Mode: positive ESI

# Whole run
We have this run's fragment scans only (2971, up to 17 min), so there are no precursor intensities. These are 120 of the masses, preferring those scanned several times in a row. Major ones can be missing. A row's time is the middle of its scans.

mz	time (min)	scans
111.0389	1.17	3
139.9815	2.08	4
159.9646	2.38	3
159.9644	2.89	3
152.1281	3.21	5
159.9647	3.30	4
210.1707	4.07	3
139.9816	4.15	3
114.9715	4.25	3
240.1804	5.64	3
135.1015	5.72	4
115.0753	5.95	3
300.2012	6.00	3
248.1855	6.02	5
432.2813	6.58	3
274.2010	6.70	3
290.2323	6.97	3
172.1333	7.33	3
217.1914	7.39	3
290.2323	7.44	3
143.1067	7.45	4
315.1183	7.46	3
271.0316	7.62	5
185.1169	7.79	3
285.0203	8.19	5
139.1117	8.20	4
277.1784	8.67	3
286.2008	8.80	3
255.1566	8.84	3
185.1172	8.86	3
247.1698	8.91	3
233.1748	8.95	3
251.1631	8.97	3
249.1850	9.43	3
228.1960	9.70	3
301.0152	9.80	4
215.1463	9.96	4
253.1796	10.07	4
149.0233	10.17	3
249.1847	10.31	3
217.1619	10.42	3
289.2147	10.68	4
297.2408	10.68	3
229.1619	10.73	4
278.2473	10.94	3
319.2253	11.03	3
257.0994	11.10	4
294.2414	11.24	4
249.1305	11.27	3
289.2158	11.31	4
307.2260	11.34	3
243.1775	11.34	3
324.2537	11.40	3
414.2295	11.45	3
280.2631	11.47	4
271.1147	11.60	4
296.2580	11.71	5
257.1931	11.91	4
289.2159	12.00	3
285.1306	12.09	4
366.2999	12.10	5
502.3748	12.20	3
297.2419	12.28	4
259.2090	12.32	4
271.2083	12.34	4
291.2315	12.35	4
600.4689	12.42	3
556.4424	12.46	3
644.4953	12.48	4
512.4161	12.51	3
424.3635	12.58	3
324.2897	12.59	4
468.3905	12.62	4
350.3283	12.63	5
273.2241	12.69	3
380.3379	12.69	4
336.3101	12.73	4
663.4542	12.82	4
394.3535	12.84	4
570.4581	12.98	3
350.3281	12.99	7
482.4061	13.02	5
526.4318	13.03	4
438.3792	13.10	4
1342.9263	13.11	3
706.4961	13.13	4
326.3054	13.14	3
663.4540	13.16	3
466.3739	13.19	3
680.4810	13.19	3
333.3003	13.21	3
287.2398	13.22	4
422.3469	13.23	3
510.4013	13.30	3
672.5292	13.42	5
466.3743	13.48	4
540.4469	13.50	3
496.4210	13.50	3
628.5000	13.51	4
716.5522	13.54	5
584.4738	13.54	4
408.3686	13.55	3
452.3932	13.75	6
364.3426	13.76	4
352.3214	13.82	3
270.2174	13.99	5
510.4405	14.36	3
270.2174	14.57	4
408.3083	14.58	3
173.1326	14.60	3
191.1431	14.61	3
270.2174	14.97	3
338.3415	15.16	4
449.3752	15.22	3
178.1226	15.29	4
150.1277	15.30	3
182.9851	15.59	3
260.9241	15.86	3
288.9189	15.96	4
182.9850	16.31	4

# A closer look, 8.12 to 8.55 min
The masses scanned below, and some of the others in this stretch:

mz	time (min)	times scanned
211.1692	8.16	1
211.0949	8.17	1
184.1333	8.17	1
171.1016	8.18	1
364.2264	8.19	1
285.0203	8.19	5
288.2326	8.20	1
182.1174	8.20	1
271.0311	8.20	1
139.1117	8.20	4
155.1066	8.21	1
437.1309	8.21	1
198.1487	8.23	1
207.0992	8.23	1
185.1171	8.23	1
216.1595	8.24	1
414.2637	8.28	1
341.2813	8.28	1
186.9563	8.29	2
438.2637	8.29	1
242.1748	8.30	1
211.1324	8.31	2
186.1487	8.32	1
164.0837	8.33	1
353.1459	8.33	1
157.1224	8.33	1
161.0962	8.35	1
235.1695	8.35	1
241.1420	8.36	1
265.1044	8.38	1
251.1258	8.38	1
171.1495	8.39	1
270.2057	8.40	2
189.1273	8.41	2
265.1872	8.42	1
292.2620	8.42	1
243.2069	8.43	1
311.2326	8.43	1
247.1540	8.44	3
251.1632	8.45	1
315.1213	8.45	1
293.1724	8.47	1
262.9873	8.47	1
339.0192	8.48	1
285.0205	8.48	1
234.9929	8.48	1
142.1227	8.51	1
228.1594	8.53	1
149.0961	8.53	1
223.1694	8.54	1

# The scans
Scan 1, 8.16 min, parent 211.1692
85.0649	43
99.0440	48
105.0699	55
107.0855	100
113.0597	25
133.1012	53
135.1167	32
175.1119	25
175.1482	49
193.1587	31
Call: C13H23O2+; most likely C13H22O2 as [M+H]+. No structure assigned.
Peak formulas, by exact mass: 193.1587: C13H21O+ (H2O lost); 175.1482: C13H19+ (2 H2O lost); 135.1167: C10H15+ (C3H8O2 lost); 133.1012: C10H13+; 113.0597: C6H9O2+ (C7H14 lost); 107.0855: C8H11+ (C5H12O2 lost); 105.0699: C8H9+; 99.0440: C5H7O2+ (C8H16 lost); 85.0649: C5H9O+ (C8H14O lost)

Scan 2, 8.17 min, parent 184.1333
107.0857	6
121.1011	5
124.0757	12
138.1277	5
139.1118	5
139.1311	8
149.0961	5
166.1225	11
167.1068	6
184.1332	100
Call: C10H18NO2+; most likely C10H17NO2 as [M+H]+. No structure assigned.
Peak formulas, by exact mass: 184.1332: C10H18NO2+ (precursor); 167.1068: C10H15O2+ (NH3 lost); 166.1225: C10H16NO+ (H2O lost); 149.0961: C10H13O+ (H2O + NH3 lost); 139.1118: C9H15O+ (CH3NO lost); 138.1277: C9H16N+ (CH2O2 lost); 124.0757: C7H10NO+ (C3H8O lost); 121.1011: C9H13+ (CH5NO2 lost); 107.0857: C8H11+ (C2H7NO2 lost)

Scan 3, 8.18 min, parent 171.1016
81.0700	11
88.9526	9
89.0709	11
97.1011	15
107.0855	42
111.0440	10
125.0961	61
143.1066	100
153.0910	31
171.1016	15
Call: Composition C9H15O3+; not identified further.
Peak formulas, by exact mass: 171.1016: C9H15O3+ (precursor); 153.0910: C9H13O2+ (H2O lost); 143.1066: C8H15O2+ (CO lost); 125.0961: C8H13O+ (CH2O2 lost); 111.0440: C6H7O2+ (C3H8O lost); 107.0855: C8H11+ (CH2O2 + H2O lost); 97.1011: C7H13+ (C2H2O3 lost); 81.0700: C6H9+ (C3H6O3 lost)

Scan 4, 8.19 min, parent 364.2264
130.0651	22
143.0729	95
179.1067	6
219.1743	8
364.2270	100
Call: Composition C24H30NO2+; not identified further.
Peak formulas, by exact mass: 364.2270: C24H30NO2+ (precursor); 219.1743: C15H23O+ (C9H7NO lost); 179.1067: C11H15O2+ (C13H15N lost); 143.0729: C10H9N+•; 130.0651: C9H8N+

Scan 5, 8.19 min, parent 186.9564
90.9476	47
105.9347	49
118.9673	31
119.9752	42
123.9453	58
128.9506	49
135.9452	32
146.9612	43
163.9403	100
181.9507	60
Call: Likely inorganic or metal-containing ion.

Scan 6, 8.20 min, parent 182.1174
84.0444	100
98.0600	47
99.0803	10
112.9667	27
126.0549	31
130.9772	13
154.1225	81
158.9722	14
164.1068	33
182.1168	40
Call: C10H16NO2+; most likely C10H15NO2 as [M+H]+. No structure assigned.
Peak formulas, by exact mass: 182.1168: C10H16NO2+ (precursor); 164.1068: C10H14NO+ (H2O lost); 154.1225: C9H16NO+ (CO lost); 126.0549: C6H8NO2+ (C4H8 lost); 99.0803: C6H11O+ (C4H5NO lost); 98.0600: C5H8NO+ (C5H8O lost); 84.0444: C4H6NO+ (C6H10O lost)
Possible structures for C10H15NO2 [M+H]+ (probability): ethypicone, CCC1(CC)C(=O)NC=C(C)C1=O: 33%; 3,3-diethyl-1-methylpyridine-2,4-dione, CCC1(CC)C(=O)C=CN(C)C1=O: 3%; not listed: 64%

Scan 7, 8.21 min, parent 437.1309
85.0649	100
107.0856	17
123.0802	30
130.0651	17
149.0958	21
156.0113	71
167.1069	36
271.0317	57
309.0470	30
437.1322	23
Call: Fragments with one fitting formula: 130.0651 C9H8N+, 107.0856 C8H11+. Possible markers: 130.0651 (indole methylene). Formula candidates: C19H25N4O4S2+, score 0.20.

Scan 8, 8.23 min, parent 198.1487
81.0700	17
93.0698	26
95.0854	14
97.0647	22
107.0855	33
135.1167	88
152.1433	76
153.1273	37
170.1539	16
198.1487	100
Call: Composition C11H20NO2+; not identified further.
Peak formulas, by exact mass: 198.1487: C11H20NO2+ (precursor); 170.1539: C10H20NO+ (CO lost); 153.1273: C10H17O+ (CH3NO lost); 152.1433: C10H18N+ (CH2O2 lost); 135.1167: C10H15+ (CH5NO2 lost); 107.0855: C8H11+ (C3H9NO2 lost); 97.0647: C6H9O+ (C5H11NO lost); 95.0854: C7H11+ (C4H9NO2 lost); 93.0698: C7H9+ (C4H11NO2 lost); 81.0700: C6H9+ (C5H11NO2 lost)

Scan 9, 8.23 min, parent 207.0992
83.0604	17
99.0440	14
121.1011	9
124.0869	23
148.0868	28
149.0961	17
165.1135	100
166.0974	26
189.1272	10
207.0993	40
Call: Composition C10H16NaO3+; not identified further. This ion alone may not settle the call.

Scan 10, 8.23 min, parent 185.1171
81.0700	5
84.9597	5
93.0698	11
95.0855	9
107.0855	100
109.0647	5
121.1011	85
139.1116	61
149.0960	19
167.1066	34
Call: Composition C10H17O3+; not identified further.
Peak formulas, by exact mass: 167.1066: C10H15O2+ (H2O lost); 149.0960: C10H13O+ (2 H2O lost); 139.1116: C9H15O+ (CH2O2 lost); 121.1011: C9H13+ (CH2O2 + H2O lost); 109.0647: C7H9O+ (C3H8O2 lost); 107.0855: C8H11+ (C2H6O3 lost); 95.0855: C7H11+ (C3H6O3 lost); 93.0698: C7H9+ (C3H8O3 lost); 81.0700: C6H9+ (C4H8O3 lost)

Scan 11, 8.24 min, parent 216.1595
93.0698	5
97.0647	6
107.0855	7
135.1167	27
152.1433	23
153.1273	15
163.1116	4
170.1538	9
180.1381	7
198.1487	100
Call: C11H22NO3+; most likely C11H21NO3 as [M+H]+. No structure assigned.
Peak formulas, by exact mass: 198.1487: C11H20NO2+ (H2O lost); 180.1381: C11H18NO+ (2 H2O lost); 170.1538: C10H20NO+ (CH2O2 lost); 163.1116: C11H15O+ (2 H2O + NH3 lost); 153.1273: C10H17O+ (CH5NO2 lost); 152.1433: C10H18N+ (CH2O2 + H2O lost); 135.1167: C10H15+; 107.0855: C8H11+; 97.0647: C6H9O+ (C5H13NO2 lost); 93.0698: C7H9+
Possible structures for C11H21NO3 [M+H]+ (probability): 11-amino-11-oxoundecanoic acid, NC(=O)CCCCCCCCCC(=O)O (in silico): 19%; 11-amino-2-oxoundecanoic acid, NCCCCCCCCCC(=O)C(=O)O: 3%; not listed: 78%

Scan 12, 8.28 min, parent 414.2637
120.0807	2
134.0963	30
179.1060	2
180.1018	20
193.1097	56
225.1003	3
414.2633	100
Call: Best ion formula, uncertain: C25H36NO4+.
Peak formulas, by exact mass: 414.2633: C25H36NO4+ (precursor); 193.1097: C11H15NO2+•; 180.1018: C10H14NO2+; 134.0963: C9H12N+; 120.0807: C8H10N+
Possible structures for C25H35NO4 [M+H]+ (probability): COc1ccccc1OCCCCCCCCOC(=O)Cc1ccc(N(C)C)cc1: 20%; COc1cccc(OCCCCCCCCOC(=O)Cc2ccc(N(C)C)cc2)c1: 9%; not listed: 71%

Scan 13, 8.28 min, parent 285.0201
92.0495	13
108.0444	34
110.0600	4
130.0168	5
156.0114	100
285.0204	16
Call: C10H9ClN4O2S, seen as [M+H]+. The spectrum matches Sulfachloropyridazine, c1cc(N)ccc1S(=O)(=O)Nc1ccc(Cl)nn1 (MSI level 2).
Peak formulas, by exact mass: 285.0204: C10H10ClN4O2S+ (precursor); 156.0114: C6H6NO2S+ from *S(=O)(=O)c1ccc(N)cc1; 130.0168: C4H5ClN3+ from *Nc1ccc(Cl)nn1; 110.0600: C6H8NO+ (C4H2ClN3OS lost); 108.0444: C6H6NO+ (C4H4ClN3OS lost); 92.0495: C6H6N+ from *c1ccc(N)cc1

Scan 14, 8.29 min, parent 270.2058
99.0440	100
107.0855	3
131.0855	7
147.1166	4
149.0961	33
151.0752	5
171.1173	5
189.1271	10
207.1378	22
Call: Best ion formula, uncertain: C15H28NO3+.
Peak formulas, by exact mass: 207.1378: C13H19O2+; 189.1271: C13H17O+; 171.1173: C13H15+; 147.1166: C11H15+; 131.0855: C10H11+; 99.0440: C5H7O2+ (C10H21NO lost)

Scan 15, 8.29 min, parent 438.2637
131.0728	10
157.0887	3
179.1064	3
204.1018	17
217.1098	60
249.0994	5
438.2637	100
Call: Best ion formula, uncertain: C27H36NO4+.
Peak formulas, by exact mass: 438.2637: C27H36NO4+ (precursor); 217.1098: C13H15NO2+•; 204.1018: C12H14NO2+; 179.1064: C11H15O2+; 131.0728: C9H9N+•
Possible structures for C27H35NO4 [M+H]+ (probability): CCCCc1ccc(C(=O)CC2CCCCC(c3ccc(OC)c(OC)c3)=N2)c(OC)c1: 32%; not listed: 68%

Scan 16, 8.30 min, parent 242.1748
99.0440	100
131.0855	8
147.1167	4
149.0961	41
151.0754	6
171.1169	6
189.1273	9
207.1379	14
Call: C13H24NO3+; most likely C13H20O3 as [M+NH4]+. No structure assigned.
Peak formulas, by exact mass: 207.1379: C13H19O2+ (H2O + NH3 lost); 189.1273: C13H17O+ (2 H2O + NH3 lost); 171.1169: C13H15+; 149.0961: C10H13O+; 147.1167: C11H15+; 131.0855: C10H11+; 99.0440: C5H7O2+ (C8H17NO lost)
Possible structures for C13H20O3 [M+NH4]+ (probability): CC(=O)CCC1=C(C)CC(O)CC1(C)C=O: 19%; Isopolisin B, CC1=CCC(C)(C2(C)CCC(=O)O2)CC1O: 3%; not listed: 78%

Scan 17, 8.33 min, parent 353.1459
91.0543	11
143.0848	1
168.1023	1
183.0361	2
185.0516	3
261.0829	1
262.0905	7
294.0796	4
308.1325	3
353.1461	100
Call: [M]+ of C25H22P, probably Benzyltriphenylphosphonium, c1ccc(C[P+](c2ccccc2)(c2ccccc2)c2ccccc2)cc1.

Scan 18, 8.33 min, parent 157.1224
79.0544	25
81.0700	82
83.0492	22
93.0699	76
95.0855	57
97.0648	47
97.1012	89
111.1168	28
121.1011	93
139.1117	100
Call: C9H17O2+; most likely C9H16O2 as [M+H]+. No structure assigned.
Peak formulas, by exact mass: 139.1117: C9H15O+ (H2O lost); 121.1011: C9H13+ (2 H2O lost); 111.1168: C8H15+ (CH2O2 lost); 97.1012: C7H13+ (C2H4O2 lost); 97.0648: C6H9O+ (C3H8O lost); 95.0855: C7H11+ (C2H6O2 lost); 93.0699: C7H9+; 83.0492: C5H7O+ (C4H10O lost); 81.0700: C6H9+ (C3H8O2 lost); 79.0544: C6H7+
Possible structures for C9H16O2 [M+H]+ (probability): Delta-nonalactone, CCCCC1CCCC(=O)O1: 31%; -Nonanolactone, CCCCCC1CCC(=O)O1: 10%; 3-Methyl-4-octanolide, CCCCC1OC(=O)CC1C: 3%; not listed: 56%

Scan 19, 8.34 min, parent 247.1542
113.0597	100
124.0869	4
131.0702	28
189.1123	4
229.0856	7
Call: C12H23O5+; most likely C12H22O5 as [M+H]+. No structure assigned.
Peak formulas, by exact mass: 189.1123: C9H17O4+ (C3H6O lost); 131.0702: C6H11O3+ (C6H12O2 lost); 113.0597: C6H9O2+ (C6H14O3 lost)

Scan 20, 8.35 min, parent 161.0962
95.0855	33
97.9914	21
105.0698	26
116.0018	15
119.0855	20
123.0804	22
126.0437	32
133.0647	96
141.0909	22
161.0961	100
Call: Composition C11H13O+; not identified further.
Peak formulas, by exact mass: 161.0961: C11H13O+ (precursor); 133.0647: C9H9O+ (C2H4 lost); 123.0804: C8H11O+ (C3H2 lost); 119.0855: C9H11+ (C2H2O lost); 105.0698: C8H9+ (C3H4O lost); 95.0855: C7H11+ (C4H2O lost)

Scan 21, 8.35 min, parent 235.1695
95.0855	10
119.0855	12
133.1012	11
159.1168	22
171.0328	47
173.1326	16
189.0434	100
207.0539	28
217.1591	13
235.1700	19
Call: Composition C15H23O2+; not identified further. Some main peaks are unassigned, so the spectrum may be mixed.

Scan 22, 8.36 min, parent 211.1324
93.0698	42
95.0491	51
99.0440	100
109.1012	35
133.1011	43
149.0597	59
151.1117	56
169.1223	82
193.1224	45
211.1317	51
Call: Composition C12H19O3+; not identified further.
Peak formulas, by exact mass: 211.1317: C12H19O3+ (precursor); 193.1224: C12H17O2+ (H2O lost); 169.1223: C10H17O2+ (C2H2O lost); 151.1117: C10H15O+ (C2H4O2 lost); 149.0597: C9H9O2+; 133.1011: C10H13+ (C2H6O3 lost); 109.1012: C8H13+ (C4H6O3 lost); 99.0440: C5H7O2+ (C7H12O lost); 95.0491: C6H7O+ (C6H12O2 lost); 93.0698: C7H9+ (C5H10O3 lost)

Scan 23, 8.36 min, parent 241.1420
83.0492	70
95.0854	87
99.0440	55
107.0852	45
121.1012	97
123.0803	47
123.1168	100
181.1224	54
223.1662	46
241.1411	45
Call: Composition C13H21O4+; not identified further.
Peak formulas, by exact mass: 241.1411: C13H21O4+ (precursor); 181.1224: C11H17O2+ (C2H4O2 lost); 123.1168: C9H15+ (C4H6O4 lost); 123.0803: C8H11O+ (C5H10O3 lost); 121.1012: C9H13+ (C4H8O4 lost); 107.0852: C8H11+ (C5H10O4 lost); 99.0440: C5H7O2+ (C8H14O2 lost); 95.0854: C7H11+ (C6H10O4 lost); 83.0492: C5H7O+ (C8H14O3 lost)

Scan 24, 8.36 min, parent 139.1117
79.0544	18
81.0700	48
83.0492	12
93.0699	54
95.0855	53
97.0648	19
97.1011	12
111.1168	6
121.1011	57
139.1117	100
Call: Composition C9H15O+; not identified further.
Peak formulas, by exact mass: 139.1117: C9H15O+ (precursor); 121.1011: C9H13+ (H2O lost); 111.1168: C8H15+ (CO lost); 97.1011: C7H13+ (C2H2O lost); 97.0648: C6H9O+ (C3H6 lost); 95.0855: C7H11+ (C2H4O lost); 93.0699: C7H9+ (C2H6O lost); 83.0492: C5H7O+ (C4H8 lost); 81.0700: C6H9+ (C3H6O lost); 79.0544: C6H7+ (C3H8O lost)

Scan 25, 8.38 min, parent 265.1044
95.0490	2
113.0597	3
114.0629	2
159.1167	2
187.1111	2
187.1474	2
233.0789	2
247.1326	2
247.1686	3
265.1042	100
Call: Best ion formula, uncertain: C12H18NaO5+.
Peak formulas, by exact mass: 265.1042: C12H18NaO5+ (precursor); 233.0789: C11H14NaO4+ (CH4O lost); 113.0597: C6H9O2+ (C6H9NaO3 lost); 95.0490: C6H7O+ (C6H11NaO4 lost)

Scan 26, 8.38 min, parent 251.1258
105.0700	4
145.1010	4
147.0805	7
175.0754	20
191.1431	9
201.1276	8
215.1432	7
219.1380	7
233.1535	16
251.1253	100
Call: Best ion formula, uncertain: C12H20NaO4+. A better scan would help confirm this.

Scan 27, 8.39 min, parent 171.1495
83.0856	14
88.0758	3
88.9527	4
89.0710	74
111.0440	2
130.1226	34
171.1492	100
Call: Composition C9H19N2O+; not identified further.
Peak formulas, by exact mass: 171.1492: C9H19N2O+ (precursor); 130.1226: C7H16NO+ (C2H3N lost); 89.0710: C3H9N2O+ (C6H10 lost); 83.0856: C6H11+ (C3H8N2O lost)

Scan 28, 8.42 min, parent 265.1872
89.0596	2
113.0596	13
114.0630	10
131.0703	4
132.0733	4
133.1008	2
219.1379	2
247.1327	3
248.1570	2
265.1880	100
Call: Best ion formula, uncertain: C13H26N2NaO2+. This ion alone may not settle the call.

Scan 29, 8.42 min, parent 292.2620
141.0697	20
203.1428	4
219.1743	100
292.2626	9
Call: Best ion formula, uncertain: C19H34NO+.
Peak formulas, by exact mass: 292.2626: C19H34NO+ (precursor); 219.1743: C15H23O+ (C4H11N lost)

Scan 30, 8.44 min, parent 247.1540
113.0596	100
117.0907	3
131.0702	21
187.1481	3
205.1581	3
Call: C12H23O5+; most likely C12H22O5 as [M+H]+. No structure assigned.
Peak formulas, by exact mass: 131.0702: C6H11O3+ (C6H12O2 lost); 113.0596: C6H9O2+ (C6H14O3 lost)

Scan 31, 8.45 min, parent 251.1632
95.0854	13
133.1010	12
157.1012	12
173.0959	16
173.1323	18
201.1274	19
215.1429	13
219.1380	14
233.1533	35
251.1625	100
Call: Composition C15H23O3+; not identified further.
Peak formulas, by exact mass: 251.1625: C15H23O3+ (precursor); 233.1533: C15H21O2+ (H2O lost); 219.1380: C14H19O2+ (CH4O lost); 215.1429: C15H19O+ (2 H2O lost); 201.1274: C14H17O+; 173.1323: C13H17+ (C2H6O3 lost); 173.0959: C12H13O+; 157.1012: C12H13+; 133.1010: C10H13+ (C5H10O3 lost); 95.0854: C7H11+ (C8H12O3 lost)

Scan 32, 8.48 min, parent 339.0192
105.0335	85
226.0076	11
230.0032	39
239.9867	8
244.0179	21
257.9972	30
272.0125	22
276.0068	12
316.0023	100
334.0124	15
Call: Likely iron adduct ion: FeC16H13NO4+.

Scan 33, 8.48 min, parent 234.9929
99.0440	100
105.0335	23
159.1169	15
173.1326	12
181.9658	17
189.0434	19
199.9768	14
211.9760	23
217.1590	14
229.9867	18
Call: Unassigned.

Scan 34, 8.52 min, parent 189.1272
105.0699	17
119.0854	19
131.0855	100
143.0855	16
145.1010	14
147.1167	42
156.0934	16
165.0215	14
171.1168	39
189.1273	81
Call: Composition C13H17O+; not identified further.
Peak formulas, by exact mass: 189.1273: C13H17O+ (precursor); 171.1168: C13H15+ (H2O lost); 156.0934: C12H12+•; 147.1167: C11H15+ (C2H2O lost); 145.1010: C11H13+ (C2H4O lost); 143.0855: C11H11+ (C2H6O lost); 131.0855: C10H11+ (C3H6O lost); 119.0854: C9H11+ (C4H6O lost); 105.0699: C8H9+ (C5H8O lost)

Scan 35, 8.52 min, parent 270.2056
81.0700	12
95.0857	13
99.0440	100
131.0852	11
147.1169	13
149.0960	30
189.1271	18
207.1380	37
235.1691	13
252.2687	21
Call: Precursor loses H2O + NH3 to 235.1691. Formula candidates: C15H28NO3+, score 0.55. Assuming C15H28NO3+: fragments: 235.1691 C15H23O2+, 207.1380 C13H19O2+, 189.1271 C13H17O+, 147.1169 C11H15+, 131.0852 C10H11+, 99.0440 C5H7O2+, 95.0857 C7H11+, 81.0700 C6H9+.

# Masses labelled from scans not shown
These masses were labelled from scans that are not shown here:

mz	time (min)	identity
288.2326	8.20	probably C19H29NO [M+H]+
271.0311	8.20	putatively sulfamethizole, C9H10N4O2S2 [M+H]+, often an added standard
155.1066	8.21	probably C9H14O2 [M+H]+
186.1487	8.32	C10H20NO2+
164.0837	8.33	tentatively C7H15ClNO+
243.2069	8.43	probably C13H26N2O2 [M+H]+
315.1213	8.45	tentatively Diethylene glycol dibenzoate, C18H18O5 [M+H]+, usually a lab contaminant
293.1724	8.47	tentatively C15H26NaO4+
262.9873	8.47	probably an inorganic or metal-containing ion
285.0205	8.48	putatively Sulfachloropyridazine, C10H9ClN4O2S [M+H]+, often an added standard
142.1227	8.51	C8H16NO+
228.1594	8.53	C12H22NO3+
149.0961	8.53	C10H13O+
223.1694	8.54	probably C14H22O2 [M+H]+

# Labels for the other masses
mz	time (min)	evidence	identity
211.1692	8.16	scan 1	probably C13H22O2 [M+H]+
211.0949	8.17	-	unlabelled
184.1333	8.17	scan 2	probably C10H17NO2 [M+H]+
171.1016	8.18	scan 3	C9H15O3+
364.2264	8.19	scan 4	C24H30NO2+
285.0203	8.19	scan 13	putatively Sulfachloropyridazine, C10H9ClN4O2S [M+H]+, often an added standard
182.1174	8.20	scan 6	probably C10H15NO2 [M+H]+
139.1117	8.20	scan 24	C9H15O+
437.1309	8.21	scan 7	unlabelled
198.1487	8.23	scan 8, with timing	probably [M+H-H2O]+ of the molecule that gives 216.1595 (C11H21NO3)
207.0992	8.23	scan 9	probably C10H16NaO3+
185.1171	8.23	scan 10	C10H17O3+
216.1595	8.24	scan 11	probably C11H21NO3 [M+H]+
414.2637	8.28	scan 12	tentatively C25H36NO4+
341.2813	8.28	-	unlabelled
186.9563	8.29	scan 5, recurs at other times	probably an inorganic or metal-containing ion (perhaps background, or a peak's tail)
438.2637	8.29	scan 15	tentatively C27H36NO4+
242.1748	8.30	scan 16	probably C13H20O3 [M+NH4]+
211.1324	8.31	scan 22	C12H19O3+
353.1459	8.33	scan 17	likely Benzyltriphenylphosphonium, C25H22P [M]+, usually a lab contaminant
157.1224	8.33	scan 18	probably C9H16O2 [M+H]+
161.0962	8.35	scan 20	C11H13O+
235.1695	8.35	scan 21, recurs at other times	probably C15H23O2+ (the spectrum may be mixed) (perhaps background, or a peak's tail)
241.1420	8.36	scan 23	C13H21O4+
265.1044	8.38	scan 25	tentatively C12H18NaO5+
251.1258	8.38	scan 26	tentatively C12H20NaO4+
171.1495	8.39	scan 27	C9H19N2O+
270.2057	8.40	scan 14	tentatively C15H28NO3+
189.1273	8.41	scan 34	C13H17O+
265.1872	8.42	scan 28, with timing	probably [M+Na]+ of the molecule that gives 243.2069 (C13H26N2O2)
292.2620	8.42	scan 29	tentatively C19H34NO+
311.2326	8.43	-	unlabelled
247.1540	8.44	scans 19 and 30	probably C12H22O5 [M+H]+
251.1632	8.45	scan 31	C15H23O3+
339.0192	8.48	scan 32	probably an iron adduct ion
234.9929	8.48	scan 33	unlabelled

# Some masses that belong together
- At 8.24 min, 2 masses probably come from one molecule, C11H21NO3: 216.1595 [M+H]+ and 198.1487 [M+H-H2O]+.
- At 8.43 min, 2 masses probably come from one molecule, C13H26N2O2: 243.2069 [M+H]+ and 265.1872 [M+Na]+.